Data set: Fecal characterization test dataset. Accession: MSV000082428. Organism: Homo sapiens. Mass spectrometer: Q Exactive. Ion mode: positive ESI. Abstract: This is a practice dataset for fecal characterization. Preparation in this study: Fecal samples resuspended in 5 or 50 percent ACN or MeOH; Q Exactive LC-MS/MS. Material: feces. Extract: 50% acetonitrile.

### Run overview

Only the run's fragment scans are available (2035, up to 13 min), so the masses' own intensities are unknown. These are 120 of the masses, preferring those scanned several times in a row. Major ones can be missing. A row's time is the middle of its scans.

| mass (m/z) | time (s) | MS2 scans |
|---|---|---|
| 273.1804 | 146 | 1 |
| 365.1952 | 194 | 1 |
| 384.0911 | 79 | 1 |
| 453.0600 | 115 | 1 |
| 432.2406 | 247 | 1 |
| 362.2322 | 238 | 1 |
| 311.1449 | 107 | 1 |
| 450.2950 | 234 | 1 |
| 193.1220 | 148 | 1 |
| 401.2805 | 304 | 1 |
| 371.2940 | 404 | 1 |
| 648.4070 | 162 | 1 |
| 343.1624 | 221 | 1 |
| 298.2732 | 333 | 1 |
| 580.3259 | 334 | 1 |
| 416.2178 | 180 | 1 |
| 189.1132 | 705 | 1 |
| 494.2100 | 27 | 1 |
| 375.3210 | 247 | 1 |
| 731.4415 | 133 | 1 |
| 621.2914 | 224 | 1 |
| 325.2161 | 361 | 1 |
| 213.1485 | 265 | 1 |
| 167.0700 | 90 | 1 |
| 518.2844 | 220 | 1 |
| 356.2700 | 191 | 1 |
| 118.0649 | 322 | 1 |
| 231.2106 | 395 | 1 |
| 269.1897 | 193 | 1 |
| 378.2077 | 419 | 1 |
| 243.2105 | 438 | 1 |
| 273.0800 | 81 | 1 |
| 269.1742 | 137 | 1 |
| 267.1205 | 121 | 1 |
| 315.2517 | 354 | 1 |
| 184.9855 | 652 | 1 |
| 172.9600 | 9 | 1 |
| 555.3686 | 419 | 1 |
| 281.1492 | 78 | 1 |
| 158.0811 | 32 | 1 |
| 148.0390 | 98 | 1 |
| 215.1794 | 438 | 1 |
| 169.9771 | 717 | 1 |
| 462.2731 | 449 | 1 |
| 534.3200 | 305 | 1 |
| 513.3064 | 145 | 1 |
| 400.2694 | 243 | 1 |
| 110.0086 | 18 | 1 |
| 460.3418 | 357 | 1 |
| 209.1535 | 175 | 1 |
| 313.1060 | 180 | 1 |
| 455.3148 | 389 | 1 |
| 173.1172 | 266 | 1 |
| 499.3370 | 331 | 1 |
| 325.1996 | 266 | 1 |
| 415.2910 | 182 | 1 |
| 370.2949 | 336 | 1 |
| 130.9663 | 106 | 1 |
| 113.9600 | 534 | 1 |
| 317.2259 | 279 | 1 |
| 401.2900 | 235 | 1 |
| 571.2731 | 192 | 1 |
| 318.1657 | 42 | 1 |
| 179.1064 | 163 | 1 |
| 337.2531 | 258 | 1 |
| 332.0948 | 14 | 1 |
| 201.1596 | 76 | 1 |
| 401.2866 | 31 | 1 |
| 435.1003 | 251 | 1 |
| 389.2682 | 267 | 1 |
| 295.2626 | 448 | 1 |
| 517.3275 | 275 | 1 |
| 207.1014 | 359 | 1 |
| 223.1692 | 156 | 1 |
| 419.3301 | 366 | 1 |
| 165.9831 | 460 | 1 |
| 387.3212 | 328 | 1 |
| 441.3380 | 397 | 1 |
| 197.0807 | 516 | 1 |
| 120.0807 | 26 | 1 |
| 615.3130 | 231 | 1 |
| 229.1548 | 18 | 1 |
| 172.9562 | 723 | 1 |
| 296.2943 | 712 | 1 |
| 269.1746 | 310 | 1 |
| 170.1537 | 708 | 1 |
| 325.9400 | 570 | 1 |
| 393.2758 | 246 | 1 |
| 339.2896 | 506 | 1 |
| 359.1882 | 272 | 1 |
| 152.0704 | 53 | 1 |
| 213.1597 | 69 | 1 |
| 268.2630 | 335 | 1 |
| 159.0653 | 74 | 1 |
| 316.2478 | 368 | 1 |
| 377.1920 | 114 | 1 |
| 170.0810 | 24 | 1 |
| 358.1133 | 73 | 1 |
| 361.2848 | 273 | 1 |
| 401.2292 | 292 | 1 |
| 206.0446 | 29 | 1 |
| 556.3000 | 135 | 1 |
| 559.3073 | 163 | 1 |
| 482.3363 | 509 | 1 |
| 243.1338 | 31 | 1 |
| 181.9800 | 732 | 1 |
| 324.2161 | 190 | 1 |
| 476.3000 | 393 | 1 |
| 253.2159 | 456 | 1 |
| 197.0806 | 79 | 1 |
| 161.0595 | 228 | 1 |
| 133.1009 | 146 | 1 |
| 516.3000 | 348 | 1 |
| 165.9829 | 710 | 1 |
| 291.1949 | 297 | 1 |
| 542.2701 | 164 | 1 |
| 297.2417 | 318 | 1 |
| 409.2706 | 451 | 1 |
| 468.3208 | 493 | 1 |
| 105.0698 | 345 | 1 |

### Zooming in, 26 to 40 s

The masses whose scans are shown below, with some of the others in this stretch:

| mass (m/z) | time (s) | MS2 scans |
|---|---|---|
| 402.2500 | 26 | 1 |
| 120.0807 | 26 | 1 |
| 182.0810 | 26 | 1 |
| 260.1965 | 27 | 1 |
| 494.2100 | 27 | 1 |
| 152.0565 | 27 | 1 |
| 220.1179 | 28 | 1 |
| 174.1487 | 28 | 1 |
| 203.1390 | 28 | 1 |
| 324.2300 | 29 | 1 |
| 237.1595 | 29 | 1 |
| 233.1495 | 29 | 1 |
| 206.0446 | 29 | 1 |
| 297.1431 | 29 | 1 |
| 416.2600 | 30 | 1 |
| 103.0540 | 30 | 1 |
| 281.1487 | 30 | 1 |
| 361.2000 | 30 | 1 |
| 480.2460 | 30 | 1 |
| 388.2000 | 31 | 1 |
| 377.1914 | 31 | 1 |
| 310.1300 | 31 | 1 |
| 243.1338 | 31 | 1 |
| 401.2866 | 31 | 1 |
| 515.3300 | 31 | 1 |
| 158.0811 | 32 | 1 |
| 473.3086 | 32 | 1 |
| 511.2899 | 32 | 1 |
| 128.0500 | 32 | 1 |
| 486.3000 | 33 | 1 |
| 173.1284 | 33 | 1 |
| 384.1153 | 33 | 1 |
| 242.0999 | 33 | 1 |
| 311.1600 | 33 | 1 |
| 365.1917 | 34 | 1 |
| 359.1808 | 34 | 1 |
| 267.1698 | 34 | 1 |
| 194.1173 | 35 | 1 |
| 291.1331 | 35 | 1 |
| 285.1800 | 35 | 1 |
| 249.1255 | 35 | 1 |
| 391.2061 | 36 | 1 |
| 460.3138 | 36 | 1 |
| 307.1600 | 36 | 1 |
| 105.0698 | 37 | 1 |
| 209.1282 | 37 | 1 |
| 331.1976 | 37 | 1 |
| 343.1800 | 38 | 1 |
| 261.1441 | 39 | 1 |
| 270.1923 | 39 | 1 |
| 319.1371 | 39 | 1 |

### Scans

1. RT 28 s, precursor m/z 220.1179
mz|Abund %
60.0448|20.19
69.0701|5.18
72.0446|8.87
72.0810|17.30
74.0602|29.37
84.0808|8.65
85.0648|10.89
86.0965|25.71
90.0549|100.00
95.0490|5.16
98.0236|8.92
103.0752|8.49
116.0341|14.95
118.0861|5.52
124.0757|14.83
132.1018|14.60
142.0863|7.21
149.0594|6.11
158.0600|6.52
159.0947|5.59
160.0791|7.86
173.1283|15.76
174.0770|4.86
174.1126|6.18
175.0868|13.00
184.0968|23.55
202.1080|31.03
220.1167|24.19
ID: Level 3: C9H17NO5 | [M+H]+ | pantothenic acid or isomer | CC(C)(CO)C(O)C(=O)NCCC(=O)O.
Annotated peaks: m/z 69.0701 C5H9+ (loss of C4H9NO5); m/z 72.0446 C3H6NO+ (loss of C6H12O4); m/z 85.0648 C5H9O+ (loss of C4H9NO4); m/z 86.0965 C5H12N+ (loss of C4H6O5); m/z 90.0549 C3H8NO2+ (loss of C6H10O3); m/z 95.0490 C6H7O+; m/z 98.0236 C4H4NO2+; m/z 103.0752 C5H11O2+ (loss of C4H7NO3); m/z 116.0341 C4H6NO3+ (loss of C5H12O2); m/z 124.0757 C7H10NO+; m/z 142.0863 C7H12NO2+ (loss of C2H6O3); m/z 174.1126 C8H16NO3+ (loss of CH2O2); m/z 184.0968 C9H14NO3+ (loss of 2 H2O); m/z 202.1080 C9H16NO4+ (loss of H2O); m/z 220.1167 precursor

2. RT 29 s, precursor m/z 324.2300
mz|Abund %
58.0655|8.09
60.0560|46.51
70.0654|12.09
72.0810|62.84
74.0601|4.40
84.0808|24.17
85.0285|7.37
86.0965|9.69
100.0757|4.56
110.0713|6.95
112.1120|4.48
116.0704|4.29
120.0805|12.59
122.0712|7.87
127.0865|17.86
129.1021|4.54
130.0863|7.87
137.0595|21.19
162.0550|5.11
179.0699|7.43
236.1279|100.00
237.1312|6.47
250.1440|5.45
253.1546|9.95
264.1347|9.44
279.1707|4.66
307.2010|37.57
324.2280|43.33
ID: Small ions: 130.0863 C6H12NO2+, 127.0865 C6H11N2O+, 122.0712 C6H8N3+, 120.0805 C8H10N+, 110.0713 C5H8N3+, 86.0965 C5H12N+, 85.0285 C4H5O2+, 84.0808 C5H10N+, 72.0810 C4H10N+, 70.0654 C4H8N+, 58.0655 C3H8N+. Possible markers: 84.0808 (lysine or pipecolate immonium).

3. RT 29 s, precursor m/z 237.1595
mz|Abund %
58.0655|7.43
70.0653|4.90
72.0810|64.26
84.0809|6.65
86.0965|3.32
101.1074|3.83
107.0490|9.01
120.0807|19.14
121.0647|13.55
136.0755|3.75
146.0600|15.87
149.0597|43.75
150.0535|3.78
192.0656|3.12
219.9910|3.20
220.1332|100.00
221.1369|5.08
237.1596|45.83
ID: [M+H]+ of C13H20N2O2; best candidate, uncertain: N-(4-aminobutyl)-3-(4-hydroxyphenyl)propanimidic acid, NCCCCNC(=O)CCc1ccc(O)cc1.
Annotated peaks: m/z 58.0655 C3H8N+ (loss of C10H13NO2); m/z 70.0653 C4H8N+ (loss of C9H13NO2); m/z 72.0810 C4H10N+ (loss of C9H11NO2); m/z 84.0809 C5H10N+ (loss of C8H11NO2); m/z 107.0490 C7H7O+ (loss of C6H14N2O); m/z 120.0807 C8H10N+ (loss of C5H11NO2); m/z 121.0647 C8H9O+ (loss of C5H12N2O); m/z 149.0597 C9H9O2+ (loss of C4H12N2); m/z 220.1332 C13H18NO2+ (loss of NH3); m/z 237.1596 precursor
Candidates for C13H20N2O2 [M+H]+, with the chance of each: 60% N-(4-aminobutyl)-3-(4-hydroxyphenyl)propanimidic acid, NCCCCNC(=O)CCc1ccc(O)cc1; 5% N-(4-aminobutyl)-3-(2-hydroxyphenyl)propanamide, NCCCCNC(=O)CCc1ccccc1O; 35% something else

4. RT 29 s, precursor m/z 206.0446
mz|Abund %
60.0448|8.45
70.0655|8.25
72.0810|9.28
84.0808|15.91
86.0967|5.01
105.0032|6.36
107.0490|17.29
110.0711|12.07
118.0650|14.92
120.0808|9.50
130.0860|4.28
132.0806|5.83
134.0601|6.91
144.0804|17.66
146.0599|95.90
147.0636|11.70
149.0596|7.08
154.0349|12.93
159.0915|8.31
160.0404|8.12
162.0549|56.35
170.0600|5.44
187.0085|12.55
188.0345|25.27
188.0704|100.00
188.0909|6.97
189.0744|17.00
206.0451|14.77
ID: Tentative composition C10H8NO4+.
Annotated peaks: m/z 107.0490 C7H7O+ (loss of C3HNO3); m/z 118.0650 C8H8N+ (loss of C2O4); m/z 134.0601 C8H8NO+ (loss of C2O3); m/z 162.0549 C9H8NO2+ (loss of CO2); m/z 188.0345 C10H6NO3+ (loss of H2O); m/z 206.0451 precursor

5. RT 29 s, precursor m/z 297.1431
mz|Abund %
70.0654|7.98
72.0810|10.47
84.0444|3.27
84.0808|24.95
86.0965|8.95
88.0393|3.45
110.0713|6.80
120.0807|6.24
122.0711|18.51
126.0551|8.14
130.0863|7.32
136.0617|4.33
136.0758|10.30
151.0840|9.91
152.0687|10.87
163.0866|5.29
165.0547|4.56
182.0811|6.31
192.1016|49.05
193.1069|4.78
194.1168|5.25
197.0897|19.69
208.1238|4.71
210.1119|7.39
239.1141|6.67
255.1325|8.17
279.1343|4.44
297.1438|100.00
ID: Likely formula C14H20N2O5 ([M+H]+, ion C14H21N2O5+). Likely class: Carboxylic acids and derivatives. This scan alone may not settle the call.
Annotated peaks: m/z 70.0654 C4H8N+; m/z 72.0810 C4H10N+; m/z 84.0444 C4H6NO+; m/z 84.0808 C5H10N+; m/z 86.0965 C5H12N+; m/z 88.0393 C3H6NO2+; m/z 120.0807 C8H10N+ (loss of C6H11NO5); m/z 126.0551 C6H8NO2+ (loss of C8H13NO3); m/z 130.0863 C6H12NO2+ (loss of C8H9NO3); m/z 136.0758 C8H10NO+ (loss of C6H11NO4); m/z 163.0866 C9H11N2O+ (loss of C5H10O4); m/z 165.0547 C9H9O3+ (loss of C5H12N2O2); m/z 182.0811 C9H12NO3+ (loss of C5H9NO2); m/z 192.1016 C11H14NO2+ (loss of C3H7NO3); m/z 194.1168 C11H16NO2+ (loss of C3H5NO3); m/z 210.1119 C11H16NO3+ (loss of C3H5NO2); m/z 279.1343 C14H19N2O4+ (loss of H2O); m/z 297.1438 precursor
Candidates for C14H20N2O5 [M+H]+, with the chance of each: 6% CC(=O)NC(CCCCn1cc(O)c(=O)cc1C)C(=O)O (in silico); 4% CC(=O)NC(CCCCn1ccc(=O)c(O)c1C)C(=O)O (in silico); 3% CC(=O)NC(CCCCNCC(=O)c1ccco1)C(=O)O (in silico); 87% something else

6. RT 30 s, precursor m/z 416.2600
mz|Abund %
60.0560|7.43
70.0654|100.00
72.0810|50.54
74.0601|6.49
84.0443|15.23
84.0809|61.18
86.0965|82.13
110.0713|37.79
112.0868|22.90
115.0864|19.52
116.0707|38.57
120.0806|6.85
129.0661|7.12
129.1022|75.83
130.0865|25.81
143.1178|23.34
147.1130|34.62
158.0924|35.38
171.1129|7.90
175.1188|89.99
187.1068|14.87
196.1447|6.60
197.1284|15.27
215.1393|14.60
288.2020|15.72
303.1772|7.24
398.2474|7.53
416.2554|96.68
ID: Small ions: 171.1129 C8H15N2O2+, 158.0924 C6H12N3O2+, 147.1130 C6H15N2O2+, 143.1178 C7H15N2O+, 130.0865 C6H12NO2+, 129.1022 C6H13N2O+, 129.0661 C5H9N2O2+, 120.0806 C8H10N+, 116.0707 C5H10NO2+, 115.0864 C5H11N2O+, 112.0868 C5H10N3+, 110.0713 C5H8N3+, 86.0965 C5H12N+, 84.0809 C5H10N+, 84.0443 C4H6NO+, 74.0601 C3H8NO+, 72.0810 C4H10N+, 70.0654 C4H8N+. Possible markers: 110.0713 (histidine immonium), 86.0965 (leucine or isoleucine immonium), 84.0809 (lysine or pipecolate immonium). Candidate ion formulas, none certain: C17H34N7O5+, score 0.22. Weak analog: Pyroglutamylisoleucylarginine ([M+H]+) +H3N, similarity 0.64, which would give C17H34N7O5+.

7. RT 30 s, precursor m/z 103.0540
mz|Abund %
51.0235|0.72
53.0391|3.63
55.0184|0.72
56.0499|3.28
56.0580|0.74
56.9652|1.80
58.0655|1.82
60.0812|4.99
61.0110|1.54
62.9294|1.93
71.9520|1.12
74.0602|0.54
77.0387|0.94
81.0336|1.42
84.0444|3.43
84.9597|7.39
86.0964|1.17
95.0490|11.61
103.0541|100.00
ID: Small ions: 77.0387 C6H5+, 53.0391 C4H5+, 51.0235 C4H3+.

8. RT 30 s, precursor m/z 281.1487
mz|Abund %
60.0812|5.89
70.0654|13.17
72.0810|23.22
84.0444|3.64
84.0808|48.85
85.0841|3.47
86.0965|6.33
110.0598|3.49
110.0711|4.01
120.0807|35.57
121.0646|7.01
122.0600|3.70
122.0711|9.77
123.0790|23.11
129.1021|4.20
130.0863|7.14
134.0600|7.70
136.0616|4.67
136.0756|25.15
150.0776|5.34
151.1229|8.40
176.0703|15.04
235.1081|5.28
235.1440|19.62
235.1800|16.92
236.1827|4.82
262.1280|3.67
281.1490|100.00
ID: Tentative composition C14H21N2O4+. Likely class: Carboxylic acids and derivatives.
Annotated peaks: m/z 60.0812 C3H10N+; m/z 70.0654 C4H8N+; m/z 72.0810 C4H10N+; m/z 84.0444 C4H6NO+ (loss of C10H15NO3); m/z 84.0808 C5H10N+ (loss of C9H11NO4); m/z 86.0965 C5H12N+ (loss of C9H9NO4); m/z 110.0598 C6H8NO+ (loss of C8H13NO3); m/z 120.0807 C8H10N+ (loss of C6H11NO4); m/z 121.0646 C8H9O+ (loss of C6H12N2O3); m/z 122.0600 C7H8NO+ (loss of C7H13NO3); m/z 129.1021 C6H13N2O+ (loss of C8H8O3); m/z 130.0863 C6H12NO2+ (loss of C8H9NO2); m/z 134.0600 C8H8NO+ (loss of C6H13NO3); m/z 136.0756 C8H10NO+ (loss of C6H11NO3); m/z 151.1229 C9H15N2+ (loss of C5H6O4); m/z 176.0703 C10H10NO2+ (loss of C4H11NO2); m/z 235.1081 C12H15N2O3+ (loss of C2H6O); m/z 235.1440 C13H19N2O2+ (loss of CH2O2); m/z 281.1490 precursor

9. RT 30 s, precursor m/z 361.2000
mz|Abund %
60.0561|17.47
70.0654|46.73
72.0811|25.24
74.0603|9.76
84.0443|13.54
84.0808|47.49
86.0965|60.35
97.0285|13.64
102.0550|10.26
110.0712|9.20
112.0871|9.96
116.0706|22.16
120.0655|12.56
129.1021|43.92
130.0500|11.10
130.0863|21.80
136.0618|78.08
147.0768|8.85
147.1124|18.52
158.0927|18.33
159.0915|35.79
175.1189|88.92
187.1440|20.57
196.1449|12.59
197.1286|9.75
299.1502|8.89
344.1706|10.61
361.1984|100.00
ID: Small ions: 159.0915 C10H11N2+, 158.0927 C6H12N3O2+, 147.1124 C6H15N2O2+, 147.0768 C5H11N2O3+, 136.0618 C5H6N5+, 130.0863 C6H12NO2+, 130.0500 C5H8NO3+, 129.1021 C6H13N2O+, 120.0655 C4H10NO3+, 116.0706 C5H10NO2+, 112.0871 C5H10N3+, 110.0712 C5H8N3+, 102.0550 C4H8NO2+, 97.0285 C5H5O2+, 86.0965 C5H12N+, 84.0808 C5H10N+, 84.0443 C4H6NO+, 74.0603 C3H8NO+, 72.0811 C4H10N+, 70.0654 C4H8N+. Possible markers: 159.0915 (tryptophan immonium), 136.0618 (protonated adenine), 86.0965 (leucine or isoleucine immonium).

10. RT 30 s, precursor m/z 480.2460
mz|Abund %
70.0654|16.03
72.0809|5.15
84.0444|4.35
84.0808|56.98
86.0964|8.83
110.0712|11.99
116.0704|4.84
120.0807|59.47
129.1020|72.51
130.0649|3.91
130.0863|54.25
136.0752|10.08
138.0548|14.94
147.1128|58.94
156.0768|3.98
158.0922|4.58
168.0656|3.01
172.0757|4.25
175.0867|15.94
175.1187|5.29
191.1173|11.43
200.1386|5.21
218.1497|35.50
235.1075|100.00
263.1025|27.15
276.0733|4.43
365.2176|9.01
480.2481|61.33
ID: Small ions: 147.1128 C6H15N2O2+, 138.0548 C7H8NO2+, 130.0863 C6H12NO2+, 129.1020 C6H13N2O+, 120.0807 C8H10N+, 110.0712 C5H8N3+, 86.0964 C5H12N+, 84.0808 C5H10N+, 72.0809 C4H10N+, 70.0654 C4H8N+. Possible markers: 120.0807 (phenylalanine immonium), 84.0808 (lysine or pipecolate immonium), 70.0654 (proline immonium).

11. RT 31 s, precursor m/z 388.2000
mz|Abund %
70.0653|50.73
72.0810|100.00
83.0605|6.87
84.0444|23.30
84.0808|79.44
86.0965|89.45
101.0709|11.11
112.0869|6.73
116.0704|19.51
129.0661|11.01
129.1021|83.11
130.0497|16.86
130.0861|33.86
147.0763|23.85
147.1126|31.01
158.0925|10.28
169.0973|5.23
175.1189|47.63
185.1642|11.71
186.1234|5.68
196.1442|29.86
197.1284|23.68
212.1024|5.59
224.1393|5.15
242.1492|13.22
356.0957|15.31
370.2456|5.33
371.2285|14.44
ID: Small ions: 169.0973 C8H13N2O2+, 158.0925 C6H12N3O2+, 147.1126 C6H15N2O2+, 147.0763 C5H11N2O3+, 130.0861 C6H12NO2+, 130.0497 C5H8NO3+, 129.1021 C6H13N2O+, 129.0661 C5H9N2O2+, 116.0704 C5H10NO2+, 112.0869 C5H10N3+, 101.0709 C4H9N2O+, 86.0965 C5H12N+, 84.0808 C5H10N+, 84.0444 C4H6NO+, 83.0605 C4H7N2+, 72.0810 C4H10N+, 70.0653 C4H8N+. Possible markers: 86.0965 (leucine or isoleucine immonium), 84.0808 (lysine or pipecolate immonium), 84.0444 (glutamate or glutamine fragment).

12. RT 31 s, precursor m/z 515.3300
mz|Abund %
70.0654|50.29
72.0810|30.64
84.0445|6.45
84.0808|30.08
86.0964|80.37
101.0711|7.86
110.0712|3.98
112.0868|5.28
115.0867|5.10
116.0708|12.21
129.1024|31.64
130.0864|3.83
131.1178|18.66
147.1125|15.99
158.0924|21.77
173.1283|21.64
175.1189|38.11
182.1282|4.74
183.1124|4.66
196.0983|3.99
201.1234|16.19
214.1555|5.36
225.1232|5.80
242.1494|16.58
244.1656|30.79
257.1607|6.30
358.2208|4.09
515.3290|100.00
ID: Tentative composition C22H43N8O6+.
Annotated peaks: m/z 70.0654 C4H8N+; m/z 72.0810 C4H10N+; m/z 84.0445 C4H6NO+; m/z 84.0808 C5H10N+; m/z 86.0964 C5H12N+; m/z 101.0711 C4H9N2O+; m/z 110.0712 C5H8N3+; m/z 112.0868 C5H10N3+; m/z 115.0867 C5H11N2O+; m/z 116.0708 C5H10NO2+; m/z 129.1024 C6H13N2O+; m/z 130.0864 C6H12NO2+; m/z 131.1178 C6H15N2O+; m/z 147.1125 C6H15N2O2+; m/z 158.0924 C6H12N3O2+; m/z 173.1283 C8H17N2O2+; m/z 175.1189 C6H15N4O2+; m/z 182.1282 C9H16N3O+; m/z 183.1124 C9H15N2O2+; m/z 201.1234 C9H17N2O3+; m/z 214.1555 C10H20N3O2+; m/z 225.1232 C11H17N2O3+; m/z 242.1494 C11H20N3O3+; m/z 244.1656 C11H22N3O3+; m/z 257.1607 C11H21N4O3+; m/z 515.3290 precursor

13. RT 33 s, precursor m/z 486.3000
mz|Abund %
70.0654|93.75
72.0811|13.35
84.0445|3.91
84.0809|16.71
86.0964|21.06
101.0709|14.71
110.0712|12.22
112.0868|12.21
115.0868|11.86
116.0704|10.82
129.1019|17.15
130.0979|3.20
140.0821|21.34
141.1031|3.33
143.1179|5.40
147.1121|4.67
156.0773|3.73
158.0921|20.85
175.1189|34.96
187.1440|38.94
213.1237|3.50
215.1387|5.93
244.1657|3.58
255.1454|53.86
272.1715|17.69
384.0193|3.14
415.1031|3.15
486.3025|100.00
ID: Small ions: 158.0921 C6H12N3O2+, 143.1179 C7H15N2O+, 140.0821 C6H10N3O+, 129.1019 C6H13N2O+, 116.0704 C5H10NO2+, 115.0868 C5H11N2O+, 112.0868 C5H10N3+, 110.0712 C5H8N3+, 101.0709 C4H9N2O+, 86.0964 C5H12N+, 84.0809 C5H10N+, 72.0811 C4H10N+, 70.0654 C4H8N+. Possible markers: 86.0964 (leucine or isoleucine immonium), 84.0809 (lysine or pipecolate immonium), 70.0654 (proline immonium).

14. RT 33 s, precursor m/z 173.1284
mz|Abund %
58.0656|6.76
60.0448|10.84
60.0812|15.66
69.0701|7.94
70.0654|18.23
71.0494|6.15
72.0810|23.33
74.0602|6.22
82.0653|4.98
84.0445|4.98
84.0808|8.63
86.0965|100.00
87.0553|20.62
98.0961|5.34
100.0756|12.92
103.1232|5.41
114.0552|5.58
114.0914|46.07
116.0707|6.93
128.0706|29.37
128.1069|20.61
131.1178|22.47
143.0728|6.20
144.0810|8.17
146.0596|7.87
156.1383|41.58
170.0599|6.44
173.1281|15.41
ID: Likely formula C8H16N2O2 ([M+H]+, ion C8H17N2O2+). This scan alone may not settle the call.
Annotated peaks: m/z 58.0656 C3H8N+ (loss of C5H9NO2); m/z 60.0448 C2H6NO+ (loss of C6H11NO); m/z 60.0812 C3H10N+ (loss of C5H7NO2); m/z 69.0701 C5H9+ (loss of C3H8N2O2); m/z 70.0654 C4H8N+ (loss of C4H9NO2); m/z 71.0494 C4H7O+ (loss of C4H10N2O); m/z 72.0810 C4H10N+ (loss of C4H7NO2); m/z 74.0602 C3H8NO+ (loss of C5H9NO); m/z 82.0653 C5H8N+ (loss of C3H9NO2); m/z 84.0445 C4H6NO+ (loss of C4H11NO); m/z 84.0808 C5H10N+ (loss of C3H7NO2); m/z 86.0965 C5H12N+ (loss of C3H5NO2); m/z 87.0553 C3H7N2O+ (loss of C5H10O); m/z 98.0961 C6H12N+ (loss of C2H5NO2); m/z 100.0756 C5H10NO+ (loss of C3H7NO); m/z 103.1232 C5H15N2+ (loss of C3H2O2); m/z 114.0552 C5H8NO2+ (loss of C3H9N); m/z 114.0914 C6H12NO+ (loss of C2H5NO); m/z 116.0707 C5H10NO2+ (loss of C3H7N); m/z 128.0706 C6H10NO2+ (loss of C2H7N); m/z 128.1069 C7H14NO+ (loss of CH3NO); m/z 131.1178 C6H15N2O+ (loss of C2H2O); m/z 173.1281 precursor

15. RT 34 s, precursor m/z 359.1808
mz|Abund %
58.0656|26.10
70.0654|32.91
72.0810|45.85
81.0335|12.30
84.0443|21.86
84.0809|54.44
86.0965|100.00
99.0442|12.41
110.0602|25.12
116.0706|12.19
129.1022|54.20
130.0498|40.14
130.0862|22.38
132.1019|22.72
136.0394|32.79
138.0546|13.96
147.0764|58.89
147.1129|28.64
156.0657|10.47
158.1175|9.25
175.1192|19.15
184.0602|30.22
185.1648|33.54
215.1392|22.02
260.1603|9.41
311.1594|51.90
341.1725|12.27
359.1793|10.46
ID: Tentative composition C16H27N2O7+. This scan alone may not settle the call.
Annotated peaks: m/z 58.0656 C3H8N+; m/z 70.0654 C4H8N+; m/z 72.0810 C4H10N+; m/z 81.0335 C5H5O+; m/z 84.0443 C4H6NO+; m/z 84.0809 C5H10N+; m/z 86.0965 C5H12N+; m/z 99.0442 C5H7O2+; m/z 110.0602 C6H8NO+; m/z 116.0706 C5H10NO2+; m/z 129.1022 C6H13N2O+; m/z 130.0498 C5H8NO3+; m/z 130.0862 C6H12NO2+; m/z 132.1019 C6H14NO2+; m/z 136.0394 C7H6NO2+; m/z 138.0546 C7H8NO2+; m/z 147.0764 C5H11N2O3+; m/z 147.1129 C6H15N2O2+; m/z 156.0657 C7H10NO3+; m/z 158.1175 C8H16NO2+; m/z 184.0602 C8H10NO4+ (loss of C8H17NO3); m/z 185.1648 C10H21N2O+ (loss of C6H6O6); m/z 215.1392 C10H19N2O3+ (loss of C6H8O4); m/z 311.1594 C15H23N2O5+ (loss of CH4O2); m/z 359.1793 precursor

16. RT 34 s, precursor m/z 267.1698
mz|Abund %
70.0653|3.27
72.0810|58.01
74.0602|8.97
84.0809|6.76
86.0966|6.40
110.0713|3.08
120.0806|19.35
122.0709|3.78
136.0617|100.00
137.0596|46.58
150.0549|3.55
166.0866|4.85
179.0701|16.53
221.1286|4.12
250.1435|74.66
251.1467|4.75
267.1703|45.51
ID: Ion formula C14H23N2O3+; adduct and structure open.
Annotated peaks: m/z 72.0810 C4H10N+ (loss of C10H13NO3); m/z 74.0602 C3H8NO+ (loss of C11H15NO2); m/z 84.0809 C5H10N+ (loss of C9H13NO3); m/z 86.0966 C5H12N+ (loss of C9H11NO3); m/z 120.0806 C8H10N+ (loss of C6H13NO3); m/z 137.0596 C8H9O2+ (loss of C6H14N2O); m/z 166.0866 C9H12NO2+ (loss of C5H11NO); m/z 179.0701 C10H11O3+ (loss of C4H12N2); m/z 221.1286 C12H17N2O2+ (loss of C2H6O); m/z 250.1435 C14H20NO3+ (loss of NH3); m/z 267.1703 precursor

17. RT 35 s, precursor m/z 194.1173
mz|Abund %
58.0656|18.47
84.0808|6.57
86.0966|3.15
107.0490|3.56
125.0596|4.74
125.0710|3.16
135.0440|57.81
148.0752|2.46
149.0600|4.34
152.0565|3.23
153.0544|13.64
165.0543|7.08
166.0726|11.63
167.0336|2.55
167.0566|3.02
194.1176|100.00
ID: Likely formula C11H15NO2 ([M+H]+, ion C11H16NO2+).
Annotated peaks: m/z 58.0656 C3H8N+ (loss of C8H8O2); m/z 84.0808 C5H10N+ (loss of C6H6O2); m/z 86.0966 C5H12N+ (loss of C6H4O2); m/z 107.0490 C7H7O+ (loss of C4H9NO); m/z 125.0596 C7H9O2+ (loss of C4H7N); m/z 135.0440 C8H7O2+ (loss of C3H9N); m/z 148.0752 C9H10NO+ (loss of C2H6O); m/z 149.0600 C9H9O2+ (loss of C2H7N); m/z 194.1176 precursor

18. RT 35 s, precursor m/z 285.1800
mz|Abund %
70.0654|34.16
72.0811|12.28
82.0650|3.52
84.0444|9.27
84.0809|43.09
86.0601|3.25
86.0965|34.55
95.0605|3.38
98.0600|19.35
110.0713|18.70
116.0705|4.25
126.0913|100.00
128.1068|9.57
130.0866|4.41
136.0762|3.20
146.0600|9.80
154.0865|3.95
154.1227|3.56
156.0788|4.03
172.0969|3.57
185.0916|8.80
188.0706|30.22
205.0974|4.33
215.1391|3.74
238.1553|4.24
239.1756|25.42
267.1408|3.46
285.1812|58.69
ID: Likely formula C14H24N2O4 ([M+H]+, ion C14H25N2O4+).
Annotated peaks: m/z 70.0654 C4H8N+; m/z 72.0811 C4H10N+; m/z 84.0444 C4H6NO+; m/z 84.0809 C5H10N+; m/z 86.0965 C5H12N+ (loss of C9H13NO4); m/z 98.0600 C5H8NO+ (loss of C9H17NO3); m/z 116.0705 C5H10NO2+ (loss of C9H15NO2); m/z 126.0913 C7H12NO+ (loss of C7H13NO3); m/z 128.1068 C7H14NO+ (loss of C7H11NO3); m/z 130.0866 C6H12NO2+ (loss of C8H13NO2); m/z 146.0600 C9H8NO+; m/z 185.0916 C8H13N2O3+ (loss of C6H12O); m/z 205.0974 C11H13N2O2+; m/z 239.1756 C13H23N2O2+ (loss of CH2O2); m/z 285.1812 precursor
Candidates for C14H24N2O4 [M+H]+, with the chance of each: 14% CCC(C)C(NC(=O)C1CCCN(C(C)=O)C1)C(=O)O; 86% something else

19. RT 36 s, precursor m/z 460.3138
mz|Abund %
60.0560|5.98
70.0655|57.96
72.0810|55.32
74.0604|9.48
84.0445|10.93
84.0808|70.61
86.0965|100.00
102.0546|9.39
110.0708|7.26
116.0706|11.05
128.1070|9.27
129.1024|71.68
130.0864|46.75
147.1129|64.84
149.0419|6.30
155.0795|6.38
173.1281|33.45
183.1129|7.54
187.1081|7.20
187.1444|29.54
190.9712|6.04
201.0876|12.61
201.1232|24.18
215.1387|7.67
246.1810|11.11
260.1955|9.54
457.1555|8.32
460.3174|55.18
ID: Small ions: 147.1129 C6H15N2O2+, 130.0864 C6H12NO2+, 129.1024 C6H13N2O+, 128.1070 C7H14NO+, 116.0706 C5H10NO2+, 110.0708 C5H8N3+, 102.0546 C4H8NO2+, 86.0965 C5H12N+, 84.0808 C5H10N+, 84.0445 C4H6NO+, 74.0604 C3H8NO+, 72.0810 C4H10N+, 70.0655 C4H8N+. Possible markers: 86.0965 (leucine or isoleucine immonium), 84.0808 (lysine or pipecolate immonium), 70.0655 (proline immonium).

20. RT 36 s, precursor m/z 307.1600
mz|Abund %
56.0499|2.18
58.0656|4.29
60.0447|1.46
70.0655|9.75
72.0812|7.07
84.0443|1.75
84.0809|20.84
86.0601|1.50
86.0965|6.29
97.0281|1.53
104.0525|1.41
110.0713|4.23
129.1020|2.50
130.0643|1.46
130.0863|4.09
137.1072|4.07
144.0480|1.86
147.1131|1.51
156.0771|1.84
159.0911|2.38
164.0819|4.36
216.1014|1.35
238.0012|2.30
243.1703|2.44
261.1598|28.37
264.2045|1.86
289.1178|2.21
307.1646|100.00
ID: Small ions: 159.0911 C10H11N2+, 147.1131 C6H15N2O2+, 137.1072 C8H13N2+, 130.0863 C6H12NO2+, 129.1020 C6H13N2O+, 110.0713 C5H8N3+, 97.0281 C5H5O2+, 86.0965 C5H12N+, 86.0601 C4H8NO+, 84.0809 C5H10N+, 84.0443 C4H6NO+, 72.0812 C4H10N+, 70.0655 C4H8N+, 60.0447 C2H6NO+, 58.0656 C3H8N+, 56.0499 C3H6N+. Possible markers: 86.0965 (leucine or isoleucine immonium), 84.0809 (lysine or pipecolate immonium), 70.0655 (proline immonium).

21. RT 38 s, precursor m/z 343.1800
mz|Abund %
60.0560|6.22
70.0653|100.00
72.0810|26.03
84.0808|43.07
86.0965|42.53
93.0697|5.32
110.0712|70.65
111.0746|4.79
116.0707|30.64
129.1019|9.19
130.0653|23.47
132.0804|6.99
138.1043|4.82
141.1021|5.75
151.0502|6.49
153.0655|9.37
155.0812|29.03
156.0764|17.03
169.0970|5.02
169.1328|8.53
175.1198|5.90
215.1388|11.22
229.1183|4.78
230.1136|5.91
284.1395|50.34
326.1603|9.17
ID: Small ions: 169.0970 C8H13N2O2+, 156.0764 C6H10N3O2+, 155.0812 C7H11N2O2+, 141.1021 C7H13N2O+, 132.0804 C9H10N+, 130.0653 C9H8N+, 129.1019 C6H13N2O+, 116.0707 C5H10NO2+, 110.0712 C5H8N3+, 93.0697 C7H9+, 86.0965 C5H12N+, 84.0808 C5H10N+, 72.0810 C4H10N+, 70.0653 C4H8N+. Possible markers: 130.0653 (indole methylene), 110.0712 (histidine immonium), 86.0965 (leucine or isoleucine immonium).

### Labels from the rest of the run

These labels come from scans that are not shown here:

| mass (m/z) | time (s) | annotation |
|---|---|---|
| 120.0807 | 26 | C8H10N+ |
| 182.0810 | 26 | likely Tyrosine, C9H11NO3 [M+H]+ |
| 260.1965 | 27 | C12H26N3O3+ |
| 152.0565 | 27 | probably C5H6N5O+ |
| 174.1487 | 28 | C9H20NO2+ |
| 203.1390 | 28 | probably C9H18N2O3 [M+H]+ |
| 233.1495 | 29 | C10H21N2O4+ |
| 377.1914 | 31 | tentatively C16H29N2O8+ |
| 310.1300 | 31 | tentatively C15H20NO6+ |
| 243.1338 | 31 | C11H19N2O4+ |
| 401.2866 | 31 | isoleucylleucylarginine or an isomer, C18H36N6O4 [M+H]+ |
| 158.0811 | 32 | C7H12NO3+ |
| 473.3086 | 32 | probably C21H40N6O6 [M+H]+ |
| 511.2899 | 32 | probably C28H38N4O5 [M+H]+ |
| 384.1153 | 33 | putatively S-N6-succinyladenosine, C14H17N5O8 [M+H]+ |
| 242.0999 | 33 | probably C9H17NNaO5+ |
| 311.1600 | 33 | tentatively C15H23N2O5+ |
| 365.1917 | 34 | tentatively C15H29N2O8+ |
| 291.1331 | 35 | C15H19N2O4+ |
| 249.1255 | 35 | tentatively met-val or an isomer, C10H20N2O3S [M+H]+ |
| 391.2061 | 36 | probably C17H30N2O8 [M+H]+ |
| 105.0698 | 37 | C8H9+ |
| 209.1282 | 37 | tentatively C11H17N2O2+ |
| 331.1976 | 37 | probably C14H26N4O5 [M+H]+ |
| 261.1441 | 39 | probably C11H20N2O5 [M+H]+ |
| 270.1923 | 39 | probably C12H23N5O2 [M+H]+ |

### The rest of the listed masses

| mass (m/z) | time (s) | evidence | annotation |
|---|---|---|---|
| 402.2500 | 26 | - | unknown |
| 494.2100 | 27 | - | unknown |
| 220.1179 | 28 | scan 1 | tentatively pantothenic acid or an isomer, C9H17NO5 [M+H]+ |
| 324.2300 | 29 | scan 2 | unknown |
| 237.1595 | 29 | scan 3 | tentatively N-(4-aminobutyl)-3-(4-hydroxyphenyl)propanimidic acid, C13H20N2O2 [M+H]+ |
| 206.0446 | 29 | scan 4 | tentatively C10H8NO4+ |
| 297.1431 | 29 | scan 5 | probably C14H20N2O5 [M+H]+ |
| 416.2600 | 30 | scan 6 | unknown |
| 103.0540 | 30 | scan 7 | unknown |
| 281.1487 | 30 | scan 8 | tentatively C14H21N2O4+ |
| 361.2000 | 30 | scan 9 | unknown |
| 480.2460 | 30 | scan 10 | unknown |
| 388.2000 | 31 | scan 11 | unknown |
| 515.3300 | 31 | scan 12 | tentatively C22H43N8O6+ |
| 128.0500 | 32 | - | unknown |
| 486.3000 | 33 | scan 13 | unknown |
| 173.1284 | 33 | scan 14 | probably C8H16N2O2 [M+H]+ |
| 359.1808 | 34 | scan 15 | tentatively C16H27N2O7+ |
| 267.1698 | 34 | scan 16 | C14H23N2O3+ |
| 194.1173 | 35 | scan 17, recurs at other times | probably C11H15NO2 [M+H]+ (perhaps background, or a peak's tail) |
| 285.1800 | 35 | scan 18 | probably C14H24N2O4 [M+H]+ |
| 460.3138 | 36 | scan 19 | unknown |
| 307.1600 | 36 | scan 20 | unknown |
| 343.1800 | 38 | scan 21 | unknown |
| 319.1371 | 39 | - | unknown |